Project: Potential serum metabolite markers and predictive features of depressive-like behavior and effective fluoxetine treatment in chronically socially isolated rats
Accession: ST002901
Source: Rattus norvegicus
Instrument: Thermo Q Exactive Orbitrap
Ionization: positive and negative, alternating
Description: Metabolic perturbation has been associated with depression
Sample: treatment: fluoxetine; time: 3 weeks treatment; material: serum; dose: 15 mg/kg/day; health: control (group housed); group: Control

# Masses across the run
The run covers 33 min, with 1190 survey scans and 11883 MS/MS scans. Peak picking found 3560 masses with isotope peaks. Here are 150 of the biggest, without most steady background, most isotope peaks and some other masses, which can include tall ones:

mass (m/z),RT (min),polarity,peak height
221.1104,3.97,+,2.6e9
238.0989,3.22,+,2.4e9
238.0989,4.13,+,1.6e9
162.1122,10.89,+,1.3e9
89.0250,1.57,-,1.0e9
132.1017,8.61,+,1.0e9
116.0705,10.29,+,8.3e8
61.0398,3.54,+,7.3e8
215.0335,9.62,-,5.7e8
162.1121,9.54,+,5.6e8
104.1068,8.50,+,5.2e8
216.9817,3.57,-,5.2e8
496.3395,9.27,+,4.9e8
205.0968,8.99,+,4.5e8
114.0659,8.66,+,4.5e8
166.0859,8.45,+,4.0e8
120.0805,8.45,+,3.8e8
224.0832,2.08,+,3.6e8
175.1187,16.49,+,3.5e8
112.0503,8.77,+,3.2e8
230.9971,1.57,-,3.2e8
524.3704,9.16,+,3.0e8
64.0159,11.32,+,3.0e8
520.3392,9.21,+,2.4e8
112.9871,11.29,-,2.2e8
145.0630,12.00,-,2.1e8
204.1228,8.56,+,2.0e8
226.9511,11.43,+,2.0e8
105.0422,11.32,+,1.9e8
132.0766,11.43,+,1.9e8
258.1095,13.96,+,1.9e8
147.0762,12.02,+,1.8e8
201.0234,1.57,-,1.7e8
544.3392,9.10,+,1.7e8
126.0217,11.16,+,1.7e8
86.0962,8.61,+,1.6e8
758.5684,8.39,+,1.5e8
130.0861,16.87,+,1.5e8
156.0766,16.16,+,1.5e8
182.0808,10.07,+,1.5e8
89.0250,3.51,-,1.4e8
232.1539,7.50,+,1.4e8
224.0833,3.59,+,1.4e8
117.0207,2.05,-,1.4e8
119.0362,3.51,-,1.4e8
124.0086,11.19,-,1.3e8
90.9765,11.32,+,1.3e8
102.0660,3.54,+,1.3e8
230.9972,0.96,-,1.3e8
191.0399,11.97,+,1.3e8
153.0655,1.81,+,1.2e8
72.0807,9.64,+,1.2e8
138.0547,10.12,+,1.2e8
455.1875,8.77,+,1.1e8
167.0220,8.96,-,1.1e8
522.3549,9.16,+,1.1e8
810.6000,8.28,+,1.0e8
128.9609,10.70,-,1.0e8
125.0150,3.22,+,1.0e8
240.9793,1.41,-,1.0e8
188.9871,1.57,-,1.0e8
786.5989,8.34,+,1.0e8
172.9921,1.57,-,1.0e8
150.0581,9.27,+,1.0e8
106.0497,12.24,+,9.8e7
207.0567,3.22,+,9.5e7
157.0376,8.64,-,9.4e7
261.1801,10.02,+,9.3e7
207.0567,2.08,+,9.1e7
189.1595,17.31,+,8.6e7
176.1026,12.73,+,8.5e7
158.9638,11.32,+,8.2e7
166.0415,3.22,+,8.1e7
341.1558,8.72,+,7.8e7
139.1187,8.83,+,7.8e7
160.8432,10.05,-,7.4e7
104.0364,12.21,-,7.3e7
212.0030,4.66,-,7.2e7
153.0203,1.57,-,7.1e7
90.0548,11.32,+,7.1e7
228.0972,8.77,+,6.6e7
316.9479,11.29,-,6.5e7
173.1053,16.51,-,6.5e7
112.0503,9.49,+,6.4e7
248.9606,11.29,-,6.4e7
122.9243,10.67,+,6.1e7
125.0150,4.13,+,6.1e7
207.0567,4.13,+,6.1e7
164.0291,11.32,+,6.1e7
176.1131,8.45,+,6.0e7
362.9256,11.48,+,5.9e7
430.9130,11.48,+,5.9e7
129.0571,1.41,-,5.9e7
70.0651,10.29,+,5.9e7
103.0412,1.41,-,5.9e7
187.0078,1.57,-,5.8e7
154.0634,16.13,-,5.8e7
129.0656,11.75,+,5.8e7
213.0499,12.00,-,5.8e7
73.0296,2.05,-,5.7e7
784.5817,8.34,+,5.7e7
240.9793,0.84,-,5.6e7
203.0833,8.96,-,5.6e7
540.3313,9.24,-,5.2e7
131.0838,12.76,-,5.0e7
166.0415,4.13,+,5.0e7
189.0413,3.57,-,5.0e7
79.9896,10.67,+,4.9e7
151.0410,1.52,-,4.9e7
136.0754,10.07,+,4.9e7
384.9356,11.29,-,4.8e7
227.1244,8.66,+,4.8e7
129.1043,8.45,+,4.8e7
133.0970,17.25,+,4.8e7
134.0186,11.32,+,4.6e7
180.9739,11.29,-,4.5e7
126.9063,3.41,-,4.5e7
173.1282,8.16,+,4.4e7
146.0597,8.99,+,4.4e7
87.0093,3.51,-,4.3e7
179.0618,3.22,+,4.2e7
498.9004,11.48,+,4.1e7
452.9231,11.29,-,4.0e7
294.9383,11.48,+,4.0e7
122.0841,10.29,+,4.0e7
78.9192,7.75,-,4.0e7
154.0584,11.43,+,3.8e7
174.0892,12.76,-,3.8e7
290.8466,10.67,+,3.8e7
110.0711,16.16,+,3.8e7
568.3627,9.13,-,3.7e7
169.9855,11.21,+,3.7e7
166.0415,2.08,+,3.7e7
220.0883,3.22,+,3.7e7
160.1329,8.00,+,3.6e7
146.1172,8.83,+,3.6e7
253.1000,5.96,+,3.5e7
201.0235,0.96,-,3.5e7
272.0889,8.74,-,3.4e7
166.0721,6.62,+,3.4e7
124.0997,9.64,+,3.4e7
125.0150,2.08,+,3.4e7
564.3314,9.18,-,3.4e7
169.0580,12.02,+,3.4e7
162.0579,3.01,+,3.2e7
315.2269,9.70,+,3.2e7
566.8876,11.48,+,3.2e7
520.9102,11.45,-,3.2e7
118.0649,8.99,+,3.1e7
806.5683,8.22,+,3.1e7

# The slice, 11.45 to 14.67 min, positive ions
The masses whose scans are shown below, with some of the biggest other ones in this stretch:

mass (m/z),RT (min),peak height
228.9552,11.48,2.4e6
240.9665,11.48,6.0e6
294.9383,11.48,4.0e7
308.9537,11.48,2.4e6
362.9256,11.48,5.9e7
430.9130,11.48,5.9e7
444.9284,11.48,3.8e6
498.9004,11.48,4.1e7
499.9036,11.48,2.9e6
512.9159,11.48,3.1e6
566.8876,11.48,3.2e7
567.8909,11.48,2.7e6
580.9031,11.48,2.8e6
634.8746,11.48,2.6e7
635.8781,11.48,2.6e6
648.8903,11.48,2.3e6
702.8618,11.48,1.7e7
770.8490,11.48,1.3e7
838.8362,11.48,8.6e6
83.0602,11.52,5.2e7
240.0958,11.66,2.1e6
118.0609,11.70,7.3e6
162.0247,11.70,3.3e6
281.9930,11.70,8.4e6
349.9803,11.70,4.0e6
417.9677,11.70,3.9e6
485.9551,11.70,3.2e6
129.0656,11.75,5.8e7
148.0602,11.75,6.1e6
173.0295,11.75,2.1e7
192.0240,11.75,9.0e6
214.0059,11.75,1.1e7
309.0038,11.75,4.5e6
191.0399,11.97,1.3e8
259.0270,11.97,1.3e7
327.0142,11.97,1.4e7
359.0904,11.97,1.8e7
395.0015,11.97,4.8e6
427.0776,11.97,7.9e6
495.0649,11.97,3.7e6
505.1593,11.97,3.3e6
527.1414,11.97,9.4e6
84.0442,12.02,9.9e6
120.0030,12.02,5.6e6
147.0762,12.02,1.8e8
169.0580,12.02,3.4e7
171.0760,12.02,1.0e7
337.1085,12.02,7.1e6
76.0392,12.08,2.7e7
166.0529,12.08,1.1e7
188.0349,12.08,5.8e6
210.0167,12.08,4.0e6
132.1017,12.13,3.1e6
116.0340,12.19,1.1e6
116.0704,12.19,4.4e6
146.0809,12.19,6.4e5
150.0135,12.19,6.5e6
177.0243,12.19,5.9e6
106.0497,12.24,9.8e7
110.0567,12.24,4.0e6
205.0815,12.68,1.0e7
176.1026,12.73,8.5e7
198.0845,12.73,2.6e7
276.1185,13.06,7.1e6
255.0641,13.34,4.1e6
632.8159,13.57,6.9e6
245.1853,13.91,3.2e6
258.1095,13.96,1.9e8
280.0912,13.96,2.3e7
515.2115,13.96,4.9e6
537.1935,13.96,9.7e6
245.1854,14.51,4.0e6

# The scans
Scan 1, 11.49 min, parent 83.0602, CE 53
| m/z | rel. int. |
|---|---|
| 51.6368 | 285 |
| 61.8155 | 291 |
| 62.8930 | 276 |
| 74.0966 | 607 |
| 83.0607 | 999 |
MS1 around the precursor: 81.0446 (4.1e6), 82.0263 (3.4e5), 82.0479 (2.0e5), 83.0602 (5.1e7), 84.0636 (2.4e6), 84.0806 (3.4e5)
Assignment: Ion formula C4H7N2+; adduct and structure open. This scan alone may not settle the call. Much of the strong signal is not assigned to this ion.

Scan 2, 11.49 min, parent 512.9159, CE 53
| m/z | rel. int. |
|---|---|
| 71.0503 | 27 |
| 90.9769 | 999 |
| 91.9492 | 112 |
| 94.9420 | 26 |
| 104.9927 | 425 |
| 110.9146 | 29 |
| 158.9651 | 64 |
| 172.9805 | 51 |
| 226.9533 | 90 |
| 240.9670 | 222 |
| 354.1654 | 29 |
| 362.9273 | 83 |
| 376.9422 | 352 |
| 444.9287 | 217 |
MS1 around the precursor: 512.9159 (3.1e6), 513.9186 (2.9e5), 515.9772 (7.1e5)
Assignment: Likely inorganic or metal-containing ion.

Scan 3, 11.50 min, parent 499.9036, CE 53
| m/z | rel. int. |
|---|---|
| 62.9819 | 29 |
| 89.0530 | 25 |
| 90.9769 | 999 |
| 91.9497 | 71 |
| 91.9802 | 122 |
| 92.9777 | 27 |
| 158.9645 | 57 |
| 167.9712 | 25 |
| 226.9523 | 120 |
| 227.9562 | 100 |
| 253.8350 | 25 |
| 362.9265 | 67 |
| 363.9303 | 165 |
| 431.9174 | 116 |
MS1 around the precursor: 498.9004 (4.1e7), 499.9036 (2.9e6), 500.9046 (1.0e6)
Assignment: Likely inorganic or metal-containing ion.

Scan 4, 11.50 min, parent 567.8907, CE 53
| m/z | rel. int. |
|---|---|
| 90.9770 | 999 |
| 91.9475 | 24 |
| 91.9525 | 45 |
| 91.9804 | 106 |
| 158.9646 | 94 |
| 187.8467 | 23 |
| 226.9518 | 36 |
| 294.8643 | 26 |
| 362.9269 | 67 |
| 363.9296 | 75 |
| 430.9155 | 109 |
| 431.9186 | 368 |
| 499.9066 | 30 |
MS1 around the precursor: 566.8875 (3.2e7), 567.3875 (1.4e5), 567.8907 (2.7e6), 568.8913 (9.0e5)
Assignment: Likely inorganic or metal-containing ion.

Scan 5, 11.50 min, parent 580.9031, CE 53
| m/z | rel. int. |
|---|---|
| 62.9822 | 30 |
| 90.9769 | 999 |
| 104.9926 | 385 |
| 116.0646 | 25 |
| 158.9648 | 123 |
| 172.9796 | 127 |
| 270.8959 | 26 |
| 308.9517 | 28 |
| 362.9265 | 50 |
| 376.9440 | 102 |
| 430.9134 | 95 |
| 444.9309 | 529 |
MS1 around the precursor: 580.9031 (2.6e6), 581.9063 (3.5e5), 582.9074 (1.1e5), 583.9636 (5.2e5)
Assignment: Likely inorganic or metal-containing ion.

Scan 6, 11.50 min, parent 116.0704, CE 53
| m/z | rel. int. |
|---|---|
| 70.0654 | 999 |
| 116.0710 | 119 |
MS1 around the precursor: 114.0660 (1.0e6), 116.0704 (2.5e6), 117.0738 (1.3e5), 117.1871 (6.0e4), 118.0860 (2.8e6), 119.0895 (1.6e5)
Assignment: Ion C5H10NO2+, likely [M+H]+ of C5H9NO2; structure open. Likely class: Carboxylic acids and derivatives. This scan alone may not settle the call.
Candidates for C5H9NO2 [M+H]+, with the chance of each:
  31% Proline, O=C(O)C1CCCN1
  3% Allylglycine, C=CCC(N)C(=O)O
  66% something else
Peak assignments:
  70.0654: C4H8N+
  116.0710: C5H10NO2+ (precursor)

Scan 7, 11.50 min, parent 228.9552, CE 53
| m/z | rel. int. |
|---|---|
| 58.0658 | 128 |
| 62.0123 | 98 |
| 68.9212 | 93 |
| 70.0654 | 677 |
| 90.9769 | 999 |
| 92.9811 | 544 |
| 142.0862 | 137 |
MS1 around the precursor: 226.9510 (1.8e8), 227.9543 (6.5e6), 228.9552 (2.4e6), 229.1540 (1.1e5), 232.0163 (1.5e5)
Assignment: Likely inorganic or metal-containing ion.

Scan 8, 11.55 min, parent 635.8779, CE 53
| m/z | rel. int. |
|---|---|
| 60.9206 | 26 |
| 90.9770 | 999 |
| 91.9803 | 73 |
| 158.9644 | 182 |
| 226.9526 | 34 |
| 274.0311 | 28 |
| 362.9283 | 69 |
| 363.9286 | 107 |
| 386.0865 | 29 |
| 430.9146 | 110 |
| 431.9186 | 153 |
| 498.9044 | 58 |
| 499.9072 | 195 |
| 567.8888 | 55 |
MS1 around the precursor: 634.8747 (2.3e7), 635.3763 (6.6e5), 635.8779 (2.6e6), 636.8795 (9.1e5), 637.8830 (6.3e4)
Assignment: Likely inorganic or metal-containing ion.

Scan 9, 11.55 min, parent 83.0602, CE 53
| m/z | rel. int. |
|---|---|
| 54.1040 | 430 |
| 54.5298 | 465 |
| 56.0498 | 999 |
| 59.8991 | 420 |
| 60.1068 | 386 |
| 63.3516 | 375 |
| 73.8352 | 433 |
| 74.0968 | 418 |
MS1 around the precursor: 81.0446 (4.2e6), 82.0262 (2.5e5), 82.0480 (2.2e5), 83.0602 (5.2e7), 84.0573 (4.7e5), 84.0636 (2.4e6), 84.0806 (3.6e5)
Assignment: Ion C4H7N2+, likely [M+H]+ of C4H6N2; structure open. Much of the strong signal is not assigned to this ion.

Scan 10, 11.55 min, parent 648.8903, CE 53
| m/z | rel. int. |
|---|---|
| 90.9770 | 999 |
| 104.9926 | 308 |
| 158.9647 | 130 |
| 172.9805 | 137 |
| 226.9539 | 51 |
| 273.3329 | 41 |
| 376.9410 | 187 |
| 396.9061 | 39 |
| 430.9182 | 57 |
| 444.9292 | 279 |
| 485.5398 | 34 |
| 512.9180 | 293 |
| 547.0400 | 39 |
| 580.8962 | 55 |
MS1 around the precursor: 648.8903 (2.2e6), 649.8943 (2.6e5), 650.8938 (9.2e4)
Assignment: Likely inorganic or metal-containing ion.

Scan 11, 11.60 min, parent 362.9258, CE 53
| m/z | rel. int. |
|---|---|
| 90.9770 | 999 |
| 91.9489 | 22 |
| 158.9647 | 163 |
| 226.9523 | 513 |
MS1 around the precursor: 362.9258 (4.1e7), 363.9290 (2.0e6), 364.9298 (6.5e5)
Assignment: Likely salt cluster ion.

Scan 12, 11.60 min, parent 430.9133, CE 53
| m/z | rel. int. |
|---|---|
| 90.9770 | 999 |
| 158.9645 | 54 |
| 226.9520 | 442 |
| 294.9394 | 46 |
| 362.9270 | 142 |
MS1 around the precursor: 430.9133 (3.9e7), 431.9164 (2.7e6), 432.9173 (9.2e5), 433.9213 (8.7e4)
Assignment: Likely salt cluster ion.

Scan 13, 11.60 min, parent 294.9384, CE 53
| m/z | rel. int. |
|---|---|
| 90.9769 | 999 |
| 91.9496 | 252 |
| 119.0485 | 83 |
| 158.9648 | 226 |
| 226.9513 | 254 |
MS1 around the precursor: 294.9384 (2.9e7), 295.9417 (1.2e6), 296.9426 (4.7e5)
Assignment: Likely salt cluster ion.

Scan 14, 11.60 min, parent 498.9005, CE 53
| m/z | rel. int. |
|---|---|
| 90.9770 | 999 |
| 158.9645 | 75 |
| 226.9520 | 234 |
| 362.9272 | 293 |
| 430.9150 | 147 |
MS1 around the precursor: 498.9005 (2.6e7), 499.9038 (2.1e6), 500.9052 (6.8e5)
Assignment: Likely salt cluster ion.

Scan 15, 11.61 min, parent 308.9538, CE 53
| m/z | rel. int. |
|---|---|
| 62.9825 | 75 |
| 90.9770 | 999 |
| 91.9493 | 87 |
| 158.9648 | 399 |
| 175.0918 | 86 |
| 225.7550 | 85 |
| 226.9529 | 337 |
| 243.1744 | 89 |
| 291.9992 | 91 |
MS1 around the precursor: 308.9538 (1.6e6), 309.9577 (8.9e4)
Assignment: Likely inorganic or metal-containing ion.

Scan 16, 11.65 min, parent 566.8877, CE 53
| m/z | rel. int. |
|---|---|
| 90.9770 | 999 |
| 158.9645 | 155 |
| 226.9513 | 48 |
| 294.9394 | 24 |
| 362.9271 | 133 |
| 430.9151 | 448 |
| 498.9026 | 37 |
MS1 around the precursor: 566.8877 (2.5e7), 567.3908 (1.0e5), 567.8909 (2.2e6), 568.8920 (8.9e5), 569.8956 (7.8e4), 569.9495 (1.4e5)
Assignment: Likely salt cluster ion.

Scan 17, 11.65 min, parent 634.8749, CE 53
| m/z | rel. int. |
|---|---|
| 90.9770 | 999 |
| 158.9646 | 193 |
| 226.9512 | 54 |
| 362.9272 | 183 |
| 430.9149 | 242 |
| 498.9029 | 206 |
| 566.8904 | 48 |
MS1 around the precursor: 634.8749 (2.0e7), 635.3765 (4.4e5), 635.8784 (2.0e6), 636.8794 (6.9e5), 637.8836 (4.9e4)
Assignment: Likely salt cluster ion.

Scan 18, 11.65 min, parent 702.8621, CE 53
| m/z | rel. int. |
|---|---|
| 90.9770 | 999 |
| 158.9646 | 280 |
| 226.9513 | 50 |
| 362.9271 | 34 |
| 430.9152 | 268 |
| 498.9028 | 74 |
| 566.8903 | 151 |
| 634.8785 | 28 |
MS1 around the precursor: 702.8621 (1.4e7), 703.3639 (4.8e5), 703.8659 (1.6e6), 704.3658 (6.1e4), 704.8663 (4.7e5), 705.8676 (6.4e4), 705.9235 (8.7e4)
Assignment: Likely salt cluster ion.

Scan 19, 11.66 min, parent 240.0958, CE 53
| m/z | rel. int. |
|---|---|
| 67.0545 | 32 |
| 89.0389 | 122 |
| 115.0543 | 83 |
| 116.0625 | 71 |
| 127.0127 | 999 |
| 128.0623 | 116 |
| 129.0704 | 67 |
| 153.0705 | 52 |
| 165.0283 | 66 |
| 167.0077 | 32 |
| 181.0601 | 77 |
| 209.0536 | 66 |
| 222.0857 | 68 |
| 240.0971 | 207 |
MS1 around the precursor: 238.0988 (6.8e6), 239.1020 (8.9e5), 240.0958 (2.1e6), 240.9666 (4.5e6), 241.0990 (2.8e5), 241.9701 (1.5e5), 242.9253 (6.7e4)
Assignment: Ion formula C13H17ClNO+; adduct and structure open. What was isolated is the M+2 isotope of that ion.

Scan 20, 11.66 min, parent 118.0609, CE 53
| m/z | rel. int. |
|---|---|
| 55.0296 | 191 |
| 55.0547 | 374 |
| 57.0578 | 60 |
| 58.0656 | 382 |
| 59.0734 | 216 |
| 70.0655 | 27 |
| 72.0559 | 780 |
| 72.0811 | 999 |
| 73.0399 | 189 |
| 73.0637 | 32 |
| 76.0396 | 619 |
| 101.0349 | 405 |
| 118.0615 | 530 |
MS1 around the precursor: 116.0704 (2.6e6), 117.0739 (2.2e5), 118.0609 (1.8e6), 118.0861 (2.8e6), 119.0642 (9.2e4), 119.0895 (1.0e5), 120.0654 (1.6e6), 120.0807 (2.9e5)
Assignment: Ion C3H8N3O2+, likely [M+H]+ of C3H7N3O2; structure open. Likely class: Carboxylic acids and derivatives. The spectrum may be mixed.
Peak assignments:
  55.0296: C2H3N2+
  73.0399: C2H5N2O+
  76.0396: C2H6NO2+
  101.0349: C3H5N2O2+
  118.0615: C3H8N3O2+ (precursor)

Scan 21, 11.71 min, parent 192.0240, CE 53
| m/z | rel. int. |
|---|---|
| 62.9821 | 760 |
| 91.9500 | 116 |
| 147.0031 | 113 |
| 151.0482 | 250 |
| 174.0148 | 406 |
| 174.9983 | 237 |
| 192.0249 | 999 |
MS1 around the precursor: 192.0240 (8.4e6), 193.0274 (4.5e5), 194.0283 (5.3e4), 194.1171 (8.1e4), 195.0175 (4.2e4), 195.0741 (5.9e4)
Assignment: Mass differences fit NH3 to 174.9983, H2O to 174.0148, CH3NO to 147.0031, C5H7NO3 to 62.9821. No formula scored well. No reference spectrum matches.

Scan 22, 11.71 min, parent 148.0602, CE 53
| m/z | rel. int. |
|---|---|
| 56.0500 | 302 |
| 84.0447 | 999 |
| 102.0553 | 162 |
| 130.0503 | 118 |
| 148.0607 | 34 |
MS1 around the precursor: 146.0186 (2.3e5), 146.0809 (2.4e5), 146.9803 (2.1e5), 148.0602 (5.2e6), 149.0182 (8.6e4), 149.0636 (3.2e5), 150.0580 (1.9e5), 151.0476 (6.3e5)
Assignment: glutamic acid, NC(CCC(=O)O)C(=O)O; C5H9NO4, [M+H]+. No standard was run. Likely class: Carboxylic acids and derivatives.
Candidates for C5H9NO4 [M+H]+, with the chance of each:
  92% glutamic acid, NC(CCC(=O)O)C(=O)O
  8% something else
Peak assignments:
  56.0500: C3H6N+
  84.0447: C4H6NO+
  102.0553: C4H8NO2+
  130.0503: C5H8NO3+
  148.0607: C5H10NO4+ (precursor)

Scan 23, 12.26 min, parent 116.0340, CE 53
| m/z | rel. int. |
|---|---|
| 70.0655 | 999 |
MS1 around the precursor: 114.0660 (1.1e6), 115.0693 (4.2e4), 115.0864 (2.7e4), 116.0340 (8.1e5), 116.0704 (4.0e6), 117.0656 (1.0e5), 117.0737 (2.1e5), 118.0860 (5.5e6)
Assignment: Ion formula C4H6NO3+; adduct and structure open. This ion alone may not settle the call. Much of the strong signal is not assigned to this ion. The spectrum may be mixed.

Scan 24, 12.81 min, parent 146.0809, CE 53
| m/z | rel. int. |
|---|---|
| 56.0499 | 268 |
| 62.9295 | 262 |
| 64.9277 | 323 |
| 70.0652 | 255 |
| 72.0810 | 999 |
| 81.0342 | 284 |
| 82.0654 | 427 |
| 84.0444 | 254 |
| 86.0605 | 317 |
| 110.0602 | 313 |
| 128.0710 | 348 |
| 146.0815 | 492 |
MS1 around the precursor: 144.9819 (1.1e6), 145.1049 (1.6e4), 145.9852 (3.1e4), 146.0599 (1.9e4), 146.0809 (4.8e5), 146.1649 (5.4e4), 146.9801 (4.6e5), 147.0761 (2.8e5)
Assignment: Ion formula C6H12NO3+; adduct and structure open.
Candidates for C6H11NO3 [M+H]+, with the chance of each:
  10% 6-aminocyclohex-4-ene-1,2,3-triol, NC1C=CC(O)C(O)C1O
  3% 4-amino-6,8-dioxabicyclo[3.2.1]octan-2-ol, NC1CC(O)C2COC1O2
  3% 2-(aminomethyl)-3,4-dihydro-2H-pyran-3,4-diol, NCC1OC=CC(O)C1O
  84% something else
Peak assignments:
  56.0499: C3H6N+
  70.0652: C4H8N+
  72.0810: C4H10N+
  81.0342: C5H5O+
  82.0654: C5H8N+
  84.0444: C4H6NO+
  86.0605: C4H8NO+
  110.0602: C6H8NO+
  128.0710: C6H10NO2+
  146.0815: C6H12NO3+ (precursor)

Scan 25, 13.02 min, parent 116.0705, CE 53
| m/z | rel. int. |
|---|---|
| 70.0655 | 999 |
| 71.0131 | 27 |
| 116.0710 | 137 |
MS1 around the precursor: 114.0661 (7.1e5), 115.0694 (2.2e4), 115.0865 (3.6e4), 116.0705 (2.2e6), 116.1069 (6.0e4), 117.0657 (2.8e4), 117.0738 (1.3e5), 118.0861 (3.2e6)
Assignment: Ion C5H10NO2+, likely [M+H]+ of C5H9NO2; structure open. Likely class: Carboxylic acids and derivatives.
Candidates for C5H9NO2 [M+H]+, with the chance of each:
  41% Proline, O=C(O)C1CCCN1
  59% something else
Peak assignments:
  70.0655: C4H8N+
  116.0710: C5H10NO2+ (precursor)

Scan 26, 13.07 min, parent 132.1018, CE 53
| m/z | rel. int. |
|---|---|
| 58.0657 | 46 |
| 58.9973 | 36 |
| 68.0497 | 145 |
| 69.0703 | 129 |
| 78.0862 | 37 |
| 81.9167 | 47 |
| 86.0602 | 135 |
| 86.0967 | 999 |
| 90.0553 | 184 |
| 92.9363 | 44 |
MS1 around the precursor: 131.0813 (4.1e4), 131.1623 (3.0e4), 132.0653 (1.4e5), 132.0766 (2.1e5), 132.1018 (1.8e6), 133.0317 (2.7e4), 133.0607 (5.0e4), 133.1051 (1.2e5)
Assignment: Tentatively Leucine, CC(C)CC(N)C(=O)O or a related isomer (C6H13NO2, [M+H]+). Likely class: Carboxylic acids and derivatives.
Peak assignments:
  58.0657: C3H8N+
  68.0497: C4H6N+
  69.0703: C5H9+
  86.0602: C4H8NO+
  86.0967: C5H12N+
  90.0553: C3H8NO2+

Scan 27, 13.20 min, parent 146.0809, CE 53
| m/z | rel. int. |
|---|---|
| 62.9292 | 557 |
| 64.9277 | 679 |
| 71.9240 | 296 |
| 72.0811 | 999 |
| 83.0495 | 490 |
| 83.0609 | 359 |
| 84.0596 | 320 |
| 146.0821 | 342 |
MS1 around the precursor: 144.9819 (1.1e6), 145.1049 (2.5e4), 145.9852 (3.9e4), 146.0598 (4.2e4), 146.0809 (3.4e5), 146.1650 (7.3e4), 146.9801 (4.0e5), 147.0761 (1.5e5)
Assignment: Ion formula C6H12NO3+; adduct and structure open. This scan alone may not settle the call. Much of the strong signal is not assigned to this ion.

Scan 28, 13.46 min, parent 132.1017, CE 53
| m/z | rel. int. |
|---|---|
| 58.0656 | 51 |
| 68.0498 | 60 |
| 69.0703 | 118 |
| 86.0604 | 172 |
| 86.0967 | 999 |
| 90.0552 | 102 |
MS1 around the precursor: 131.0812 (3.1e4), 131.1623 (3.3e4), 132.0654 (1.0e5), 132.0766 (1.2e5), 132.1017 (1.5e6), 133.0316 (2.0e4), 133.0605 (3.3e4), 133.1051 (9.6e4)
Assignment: Tentatively Leucine, CC(C)CC(N)C(=O)O or a related isomer (C6H13NO2, [M+H]+). Likely class: Carboxylic acids and derivatives.
Peak assignments:
  58.0656: C3H8N+
  68.0498: C4H6N+
  69.0703: C5H9+
  86.0604: C4H8NO+
  86.0967: C5H12N+
  90.0552: C3H8NO2+

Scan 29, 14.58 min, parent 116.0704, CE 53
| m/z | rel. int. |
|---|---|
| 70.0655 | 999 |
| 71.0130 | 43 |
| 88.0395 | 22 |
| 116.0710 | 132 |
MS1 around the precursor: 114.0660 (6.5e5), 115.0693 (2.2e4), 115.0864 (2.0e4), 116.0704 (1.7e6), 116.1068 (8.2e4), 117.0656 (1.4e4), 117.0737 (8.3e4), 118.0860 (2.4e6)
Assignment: Ion formula C5H10NO2+; adduct and structure open. Likely class: Carboxylic acids and derivatives. Possibly formed in the source.
Peak assignments:
  70.0655: C4H8N+
  71.0130: C3H3O2+
  116.0710: C5H10NO2+ (precursor)

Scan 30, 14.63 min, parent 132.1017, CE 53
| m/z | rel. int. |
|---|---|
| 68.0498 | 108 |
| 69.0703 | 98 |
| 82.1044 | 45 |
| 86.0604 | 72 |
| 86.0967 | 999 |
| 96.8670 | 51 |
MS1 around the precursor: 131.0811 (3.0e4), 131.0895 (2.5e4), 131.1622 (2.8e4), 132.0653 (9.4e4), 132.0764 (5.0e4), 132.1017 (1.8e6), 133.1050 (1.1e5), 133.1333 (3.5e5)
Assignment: Ion formula C6H14NO2+; adduct and structure open. Likely class: Carboxylic acids and derivatives.
Peak assignments:
  68.0498: C4H6N+
  69.0703: C5H9+
  86.0604: C4H8NO+
  86.0967: C5H12N+

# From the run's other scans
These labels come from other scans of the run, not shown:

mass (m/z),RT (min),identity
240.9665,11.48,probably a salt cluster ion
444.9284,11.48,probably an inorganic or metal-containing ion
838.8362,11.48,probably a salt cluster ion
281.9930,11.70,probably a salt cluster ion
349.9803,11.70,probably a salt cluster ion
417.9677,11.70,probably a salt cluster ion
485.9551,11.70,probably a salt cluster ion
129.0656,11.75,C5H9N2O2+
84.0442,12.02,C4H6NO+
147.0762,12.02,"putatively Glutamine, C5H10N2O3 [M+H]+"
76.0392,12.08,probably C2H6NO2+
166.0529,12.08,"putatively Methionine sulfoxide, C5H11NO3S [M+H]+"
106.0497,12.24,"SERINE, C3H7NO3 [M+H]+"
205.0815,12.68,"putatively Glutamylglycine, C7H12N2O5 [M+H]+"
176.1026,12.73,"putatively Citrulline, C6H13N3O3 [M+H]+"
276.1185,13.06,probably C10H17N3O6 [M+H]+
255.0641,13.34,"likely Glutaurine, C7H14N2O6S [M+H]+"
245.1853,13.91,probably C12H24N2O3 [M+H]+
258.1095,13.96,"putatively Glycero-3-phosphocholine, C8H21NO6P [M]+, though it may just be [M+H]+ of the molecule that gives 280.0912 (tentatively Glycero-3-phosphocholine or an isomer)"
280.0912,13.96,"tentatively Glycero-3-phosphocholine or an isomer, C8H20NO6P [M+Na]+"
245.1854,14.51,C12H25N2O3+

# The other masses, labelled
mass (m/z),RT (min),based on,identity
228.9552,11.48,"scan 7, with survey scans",probably an isotope peak of 226.9511
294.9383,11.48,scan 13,probably a salt cluster ion
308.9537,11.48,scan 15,probably an inorganic or metal-containing ion
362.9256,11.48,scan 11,probably a salt cluster ion
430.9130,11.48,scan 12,probably a salt cluster ion
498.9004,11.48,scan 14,probably a salt cluster ion
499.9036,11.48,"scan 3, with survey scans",probably an isotope peak of 498.9004
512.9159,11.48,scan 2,probably an inorganic or metal-containing ion
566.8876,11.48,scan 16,probably a salt cluster ion
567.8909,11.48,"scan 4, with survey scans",probably an isotope peak of 566.8876
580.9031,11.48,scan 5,probably an inorganic or metal-containing ion
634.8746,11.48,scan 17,probably a salt cluster ion
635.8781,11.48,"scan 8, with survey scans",probably an isotope peak of 634.8746
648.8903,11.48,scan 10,probably an inorganic or metal-containing ion
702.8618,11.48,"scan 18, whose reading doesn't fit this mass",unknown
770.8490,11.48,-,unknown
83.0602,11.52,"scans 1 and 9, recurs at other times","probably C4H6N2 [M+H]+ (the spectrum may be mixed) (perhaps background, or a peak's tail)"
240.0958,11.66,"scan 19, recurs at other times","perhaps an isotope peak of C13H17ClNO+ (perhaps background, or a peak's tail)"
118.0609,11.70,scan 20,probably C3H7N3O2 [M+H]+ (the spectrum may be mixed)
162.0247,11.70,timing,probably [M+2Na-H]+ of the molecule that gives 118.0609 (C3H7N3O2)
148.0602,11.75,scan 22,"glutamic acid, C5H9NO4 [M+H]+"
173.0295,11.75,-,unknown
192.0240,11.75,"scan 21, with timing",probably [M+2Na-H]+ of the molecule that gives 148.0602 (glutamic acid)
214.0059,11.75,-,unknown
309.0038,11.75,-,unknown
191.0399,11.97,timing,probably [M+2Na-H]+ of the molecule that gives 147.0762 (putatively Glutamine)
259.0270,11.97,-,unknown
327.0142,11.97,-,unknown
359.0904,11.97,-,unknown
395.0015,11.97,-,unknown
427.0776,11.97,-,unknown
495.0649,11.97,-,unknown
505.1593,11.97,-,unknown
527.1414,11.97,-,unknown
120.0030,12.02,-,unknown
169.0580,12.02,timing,probably [M+Na]+ of the molecule that gives 147.0762 (putatively Glutamine)
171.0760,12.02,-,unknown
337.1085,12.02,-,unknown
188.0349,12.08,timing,probably [M+Na]+ of the molecule that gives 166.0529 (putatively Methionine sulfoxide)
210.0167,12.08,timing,probably [M+2Na-H]+ of the molecule that gives 166.0529 (putatively Methionine sulfoxide)
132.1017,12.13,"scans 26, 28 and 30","tentatively Leucine or an isomer, C6H13NO2 [M+H]+"
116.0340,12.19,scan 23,probably C4H6NO3+ (the spectrum may be mixed)
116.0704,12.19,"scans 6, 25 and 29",probably C5H9NO2 [M+H]+
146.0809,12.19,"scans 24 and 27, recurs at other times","C6H12NO3+ (perhaps background, or a peak's tail)"
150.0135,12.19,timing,probably [M+2Na-H]+ of the molecule that gives 106.0497 (SERINE)
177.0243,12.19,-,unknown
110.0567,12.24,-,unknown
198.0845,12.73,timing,probably [M+Na]+ of the molecule that gives 176.1026 (putatively Citrulline)
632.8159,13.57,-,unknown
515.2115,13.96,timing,probably [2M+H]+ of the molecule that gives 280.0912 (tentatively Glycero-3-phosphocholine or an isomer)
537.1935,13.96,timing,probably [2M+Na]+ of the molecule that gives 280.0912 (tentatively Glycero-3-phosphocholine or an isomer)

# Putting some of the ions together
- At 11.70 min, 2 masses probably come from one molecule, C3H7N3O2: 118.0609 [M+H]+ and 162.0247 [M+2Na-H]+.
- At 11.75 min, 2 masses probably come from one molecule, glutamic acid (C5H9NO4): 148.0602 [M+H]+ and 192.0240 [M+2Na-H]+.
- At 12.02 min, 3 masses probably come from one molecule, putatively Glutamine (C5H10N2O3): 147.0762 [M+H]+, 169.0580 [M+Na]+ and 191.0399 [M+2Na-H]+.
- At 12.08 min, 3 masses probably come from one molecule, putatively Methionine sulfoxide (C5H11NO3S): 166.0529 [M+H]+, 188.0349 [M+Na]+ and 210.0167 [M+2Na-H]+.
- At 12.24 min, 2 masses probably come from one molecule, SERINE (C3H7NO3): 106.0497 [M+H]+ and 150.0135 [M+2Na-H]+.
- At 12.73 min, 2 masses probably come from one molecule, putatively Citrulline (C6H13N3O3): 176.1026 [M+H]+ and 198.0845 [M+Na]+.
- At 13.96 min, 3 masses probably come from one molecule, tentatively Glycero-3-phosphocholine or an isomer (C8H20NO6P): 280.0912 [M+Na]+, 515.2115 [2M+H]+ and 537.1935 [2M+Na]+.